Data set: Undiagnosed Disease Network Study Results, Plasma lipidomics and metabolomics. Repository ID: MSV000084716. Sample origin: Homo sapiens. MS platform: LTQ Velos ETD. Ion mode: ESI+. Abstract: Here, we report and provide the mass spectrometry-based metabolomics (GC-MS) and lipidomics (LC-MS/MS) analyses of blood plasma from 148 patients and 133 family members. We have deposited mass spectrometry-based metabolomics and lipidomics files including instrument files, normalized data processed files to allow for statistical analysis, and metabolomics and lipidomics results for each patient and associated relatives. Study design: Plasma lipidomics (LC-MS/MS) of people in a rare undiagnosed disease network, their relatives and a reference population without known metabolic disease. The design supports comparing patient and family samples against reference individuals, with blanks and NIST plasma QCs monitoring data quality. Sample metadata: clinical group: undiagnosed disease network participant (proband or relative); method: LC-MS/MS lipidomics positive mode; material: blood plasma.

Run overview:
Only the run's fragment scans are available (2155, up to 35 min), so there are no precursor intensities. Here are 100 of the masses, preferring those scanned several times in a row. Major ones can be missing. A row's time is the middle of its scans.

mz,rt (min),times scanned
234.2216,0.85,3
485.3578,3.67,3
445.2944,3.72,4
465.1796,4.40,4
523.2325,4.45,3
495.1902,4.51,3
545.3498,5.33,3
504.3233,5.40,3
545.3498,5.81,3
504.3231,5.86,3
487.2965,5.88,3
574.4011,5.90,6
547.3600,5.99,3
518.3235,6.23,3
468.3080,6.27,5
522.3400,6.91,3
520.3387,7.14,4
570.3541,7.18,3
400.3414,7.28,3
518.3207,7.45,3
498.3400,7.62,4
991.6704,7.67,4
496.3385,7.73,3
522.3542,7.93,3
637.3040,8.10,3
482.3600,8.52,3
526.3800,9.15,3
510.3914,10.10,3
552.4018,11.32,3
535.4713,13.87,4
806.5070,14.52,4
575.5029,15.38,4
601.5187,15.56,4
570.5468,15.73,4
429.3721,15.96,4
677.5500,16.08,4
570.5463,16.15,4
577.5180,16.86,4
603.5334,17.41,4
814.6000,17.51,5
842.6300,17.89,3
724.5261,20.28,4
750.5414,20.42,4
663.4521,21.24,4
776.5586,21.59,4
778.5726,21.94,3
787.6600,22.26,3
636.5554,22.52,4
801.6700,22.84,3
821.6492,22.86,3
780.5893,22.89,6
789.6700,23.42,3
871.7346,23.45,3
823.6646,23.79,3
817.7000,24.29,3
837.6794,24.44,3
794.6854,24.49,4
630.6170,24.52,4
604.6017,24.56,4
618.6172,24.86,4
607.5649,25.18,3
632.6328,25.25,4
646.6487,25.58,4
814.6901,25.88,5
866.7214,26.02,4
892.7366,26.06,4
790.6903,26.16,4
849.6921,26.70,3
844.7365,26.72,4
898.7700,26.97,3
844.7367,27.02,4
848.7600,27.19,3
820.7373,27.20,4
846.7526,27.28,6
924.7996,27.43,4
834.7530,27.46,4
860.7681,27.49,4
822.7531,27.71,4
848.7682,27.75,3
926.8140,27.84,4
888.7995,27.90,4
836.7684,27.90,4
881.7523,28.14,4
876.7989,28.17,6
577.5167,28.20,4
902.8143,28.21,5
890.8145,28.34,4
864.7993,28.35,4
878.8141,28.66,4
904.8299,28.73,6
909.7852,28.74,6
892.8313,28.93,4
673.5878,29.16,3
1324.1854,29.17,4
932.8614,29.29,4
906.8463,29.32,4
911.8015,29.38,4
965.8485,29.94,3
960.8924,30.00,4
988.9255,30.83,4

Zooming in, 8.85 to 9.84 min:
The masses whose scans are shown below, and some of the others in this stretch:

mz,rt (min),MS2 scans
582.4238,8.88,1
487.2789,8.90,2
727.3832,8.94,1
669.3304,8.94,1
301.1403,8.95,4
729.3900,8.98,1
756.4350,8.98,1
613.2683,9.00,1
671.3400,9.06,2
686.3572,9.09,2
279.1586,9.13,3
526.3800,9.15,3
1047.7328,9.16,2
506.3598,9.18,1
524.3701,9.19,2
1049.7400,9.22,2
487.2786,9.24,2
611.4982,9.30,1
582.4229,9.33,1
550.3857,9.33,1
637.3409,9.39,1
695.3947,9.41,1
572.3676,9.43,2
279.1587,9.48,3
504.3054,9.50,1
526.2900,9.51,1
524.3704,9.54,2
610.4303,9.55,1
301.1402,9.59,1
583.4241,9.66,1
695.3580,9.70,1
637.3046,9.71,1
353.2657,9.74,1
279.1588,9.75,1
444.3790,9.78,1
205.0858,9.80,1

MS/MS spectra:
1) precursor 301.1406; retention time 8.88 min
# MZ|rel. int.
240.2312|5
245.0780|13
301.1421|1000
C16H22NaO4+; most likely C16H22O4 as [M+Na]+. No structure assigned. This scan alone may not settle the call. (p = 0.72).
Candidates for C16H22O4 [M+Na]+, with the chance of each:
- Dibutyl phthalate, CCCCOC(=O)c1ccccc1C(=O)OCCCC, p=31%
- not listed, p=69%
Annotated peaks:
- 301.1421 C16H22NaO4+ precursor
- 245.0780 C12H14NaO4+ (C4H8 lost)

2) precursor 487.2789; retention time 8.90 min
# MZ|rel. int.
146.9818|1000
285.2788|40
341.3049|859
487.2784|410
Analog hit: LPA 18:0 | [M+Na]+ | delta +26.0157 | +C2H2. 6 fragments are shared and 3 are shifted. That gives C23H45O7P ([M+Na]+). Suggests C2H2 more (two carbons and a double bond). The scaffold is a hypothesis.
Annotated peaks:
- 487.2784 C23H45NaO7P+ precursor
- 341.3049 C21H41O3+
- 285.2788 C18H37O2+
- 146.9818 C2H5NaO4P+

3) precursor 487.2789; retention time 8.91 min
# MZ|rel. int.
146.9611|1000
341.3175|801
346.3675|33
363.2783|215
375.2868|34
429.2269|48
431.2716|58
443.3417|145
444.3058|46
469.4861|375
Tentative composition C23H45NaO7P+. This scan alone may not settle the call.

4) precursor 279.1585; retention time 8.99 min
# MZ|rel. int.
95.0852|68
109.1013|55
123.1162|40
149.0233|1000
[M+H]+ of C16H22O4; a weak lead is Dibutyl phthalate, CCCCOC(=O)c1ccccc1C(=O)OCCCC or something close to it. (p = 0.52). Class: Benzene and substituted derivatives.
Annotated peaks:
- 149.0233 C8H5O3+
- 123.1162 C9H15+
- 109.1013 C8H13+
- 95.0852 C7H11+

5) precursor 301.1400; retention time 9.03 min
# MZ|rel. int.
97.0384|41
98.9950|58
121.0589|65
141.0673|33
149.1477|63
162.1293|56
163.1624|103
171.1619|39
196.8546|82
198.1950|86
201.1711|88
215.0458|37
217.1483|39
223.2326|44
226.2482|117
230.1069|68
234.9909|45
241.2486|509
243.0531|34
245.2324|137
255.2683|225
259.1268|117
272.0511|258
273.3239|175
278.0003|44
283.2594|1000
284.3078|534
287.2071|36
Tentative composition C16H22NaO4+. This scan alone may not settle the call. Some main peaks are unassigned, so the spectrum may be mixed.

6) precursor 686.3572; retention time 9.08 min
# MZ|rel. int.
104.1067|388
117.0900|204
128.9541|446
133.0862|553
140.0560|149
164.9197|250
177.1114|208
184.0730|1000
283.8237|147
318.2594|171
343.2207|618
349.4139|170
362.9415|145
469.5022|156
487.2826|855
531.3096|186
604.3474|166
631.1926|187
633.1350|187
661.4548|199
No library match. Formula: undetermined. Low-mass fragments fit 133.0862 C6H13O3+, 104.1067 C5H14NO+. Commonly read as 133.0862 (polyethylene glycol unit), 104.1067 (choline), though other structures fit.

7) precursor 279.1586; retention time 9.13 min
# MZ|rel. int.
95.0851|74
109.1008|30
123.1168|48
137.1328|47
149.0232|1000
[M+H]+ of C16H22O4; a weak lead is Dibutyl phthalate, CCCCOC(=O)c1ccccc1C(=O)OCCCC or something close to it. (p = 0.51). Class: Benzene and substituted derivatives.
Annotated peaks:
- 149.0232 C8H5O3+
- 137.1328 C10H17+
- 123.1168 C9H15+
- 95.0851 C7H11+

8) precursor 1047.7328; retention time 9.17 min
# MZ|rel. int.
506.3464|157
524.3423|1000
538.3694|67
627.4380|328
Composition C52H109N2O14P2+; not identified further. This scan alone may not settle the call. Some main peaks are unassigned, so the spectrum may be mixed.

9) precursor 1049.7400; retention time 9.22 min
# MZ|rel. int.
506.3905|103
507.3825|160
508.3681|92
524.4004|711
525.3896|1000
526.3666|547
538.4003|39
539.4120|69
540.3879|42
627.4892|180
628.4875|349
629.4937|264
Composition C52H109N2O14P2+; not identified further. The selected precursor is its M+2 isotope peak.

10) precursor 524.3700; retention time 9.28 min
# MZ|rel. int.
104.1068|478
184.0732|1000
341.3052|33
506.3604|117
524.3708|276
Fragments are those of a lysophosphatidylcholine. Mass fits LPC 18:0, C26H54NO7P, as [M+H]+.
Annotated peaks:
- 524.3708 C26H55NO7P+ precursor
- 506.3604 C26H53NO6P+ (H2O lost)
- 184.0732 C5H15NO4P+
- 104.1068 C5H14NO+

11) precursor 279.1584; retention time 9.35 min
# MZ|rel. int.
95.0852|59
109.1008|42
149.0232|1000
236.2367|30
[M+H]+ of C16H22O4; a weak lead is Dibutyl phthalate, CCCCOC(=O)c1ccccc1C(=O)OCCCC or something close to it. (p = 0.51). Class: Benzene and substituted derivatives.
Annotated peaks:
- 149.0232 C8H5O3+
- 109.1008 C8H13+
- 95.0852 C7H11+

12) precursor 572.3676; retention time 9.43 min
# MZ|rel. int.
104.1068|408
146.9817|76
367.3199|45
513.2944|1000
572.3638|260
C28H56NNaO7P+; most likely C28H56NO7P as [M+Na]+. No structure assigned. (p = 0.96). Class: Glycerophospholipids.
Annotated peaks:
- 572.3638 C28H56NNaO7P+ precursor
- 513.2944 C25H47NaO7P+ (C3H9N lost)
- 367.3199 C23H43O3+
- 146.9817 C2H5NaO4P+
- 104.1068 C5H14NO+

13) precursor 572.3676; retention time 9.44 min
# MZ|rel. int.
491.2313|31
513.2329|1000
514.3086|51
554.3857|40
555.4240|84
Composition C28H56NNaO7P+; not identified further. This scan alone may not settle the call. Some main peaks are unassigned, so the spectrum may be mixed.

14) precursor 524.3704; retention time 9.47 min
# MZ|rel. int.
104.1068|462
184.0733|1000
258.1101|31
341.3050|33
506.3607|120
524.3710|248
LPC 18:0, C26H54NO7P, [M+H]+; lysophosphatidylcholine by its class-specific fragments.
Annotated peaks:
- 524.3710 C26H55NO7P+ precursor
- 506.3607 C26H53NO6P+ (H2O lost)
- 184.0733 C5H15NO4P+
- 104.1068 C5H14NO+

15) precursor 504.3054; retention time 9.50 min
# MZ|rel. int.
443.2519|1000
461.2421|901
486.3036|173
Composition C23H48NNaO7P+; not identified further. This scan alone may not settle the call. Some main peaks are unassigned, so the spectrum may be mixed.

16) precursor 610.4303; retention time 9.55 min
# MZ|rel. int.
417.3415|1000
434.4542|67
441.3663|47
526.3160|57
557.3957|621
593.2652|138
Tentative composition C34H60NO8+. This scan alone may not settle the call.

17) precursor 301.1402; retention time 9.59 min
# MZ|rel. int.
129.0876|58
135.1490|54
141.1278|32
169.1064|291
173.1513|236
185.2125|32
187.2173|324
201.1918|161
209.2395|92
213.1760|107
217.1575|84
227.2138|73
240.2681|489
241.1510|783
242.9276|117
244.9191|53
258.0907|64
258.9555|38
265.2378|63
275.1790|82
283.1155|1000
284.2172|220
Composition C16H22NaO4+; not identified further. Another ion of the same compound would help confirm this. Some main peaks are unassigned, so the spectrum may be mixed.

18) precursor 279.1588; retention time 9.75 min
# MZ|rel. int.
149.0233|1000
C16H23O4+; most likely C16H22O4 as [M+H]+. No structure assigned. (p = 0.95). Class: Benzene and substituted derivatives.
Annotated peaks:
- 149.0233 C8H5O3+

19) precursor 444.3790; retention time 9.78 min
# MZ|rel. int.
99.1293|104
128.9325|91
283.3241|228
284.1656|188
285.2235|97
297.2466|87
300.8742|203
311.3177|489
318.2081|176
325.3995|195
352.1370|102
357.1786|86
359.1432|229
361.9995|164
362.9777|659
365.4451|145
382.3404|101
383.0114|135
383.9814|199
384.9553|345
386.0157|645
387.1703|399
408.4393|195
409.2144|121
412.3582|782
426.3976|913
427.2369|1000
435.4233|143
Likely siloxane background ion. This scan alone may not settle the call. (p = 0.93)

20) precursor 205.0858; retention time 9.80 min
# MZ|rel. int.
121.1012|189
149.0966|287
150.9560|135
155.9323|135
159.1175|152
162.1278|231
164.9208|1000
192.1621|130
Tentative composition C12H13O3+. This scan alone may not settle the call.

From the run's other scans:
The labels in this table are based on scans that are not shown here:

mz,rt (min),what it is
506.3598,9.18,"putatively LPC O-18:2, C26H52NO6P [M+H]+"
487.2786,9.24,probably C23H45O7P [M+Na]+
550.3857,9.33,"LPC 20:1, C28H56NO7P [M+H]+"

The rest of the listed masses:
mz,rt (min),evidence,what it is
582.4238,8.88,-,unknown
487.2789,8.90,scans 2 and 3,probably C23H45O7P [M+Na]+
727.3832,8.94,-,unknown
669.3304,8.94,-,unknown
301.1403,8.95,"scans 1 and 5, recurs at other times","probably C16H22O4 [M+Na]+ (perhaps background, or a peak's tail)"
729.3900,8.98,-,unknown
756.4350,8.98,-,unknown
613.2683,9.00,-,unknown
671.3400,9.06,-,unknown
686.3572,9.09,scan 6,unknown
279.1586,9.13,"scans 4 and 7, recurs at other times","tentatively Dibutyl phthalate or an isomer, C16H22O4 [M+H]+, usually a lab contaminant (perhaps background, or a peak's tail)"
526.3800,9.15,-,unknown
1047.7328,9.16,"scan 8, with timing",probably [2M+H]+ of the molecule that gives 524.3701 (LPC 18:0)
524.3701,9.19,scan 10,"LPC 18:0, C26H54NO7P [M+H]+"
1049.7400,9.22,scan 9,perhaps an isotope peak of C52H109N2O14P2+
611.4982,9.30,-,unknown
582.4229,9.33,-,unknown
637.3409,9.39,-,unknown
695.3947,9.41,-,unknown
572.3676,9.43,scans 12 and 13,probably C28H56NO7P [M+Na]+
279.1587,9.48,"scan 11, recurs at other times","tentatively Dibutyl phthalate or an isomer, C16H22O4 [M+H]+, usually a lab contaminant (perhaps background, or a peak's tail)"
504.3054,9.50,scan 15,probably C23H48NNaO7P+ (the spectrum may be mixed)
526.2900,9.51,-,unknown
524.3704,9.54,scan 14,"LPC 18:0, C26H54NO7P [M+H]+"
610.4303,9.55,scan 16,tentatively C34H60NO8+
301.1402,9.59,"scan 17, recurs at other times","probably C16H22NaO4+ (the spectrum may be mixed) (perhaps background, or a peak's tail)"
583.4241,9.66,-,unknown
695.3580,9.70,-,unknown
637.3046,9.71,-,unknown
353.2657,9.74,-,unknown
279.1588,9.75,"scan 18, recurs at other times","probably C16H22O4 [M+H]+ (perhaps background, or a peak's tail)"
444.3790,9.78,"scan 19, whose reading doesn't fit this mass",unknown
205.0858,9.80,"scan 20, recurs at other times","tentatively C12H13O3+ (perhaps background, or a peak's tail)"

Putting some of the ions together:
- At 9.19 min, 2 masses probably come from one molecule, LPC 18:0 (C26H54NO7P): 524.3701 [M+H]+ and 1047.7328 [2M+H]+.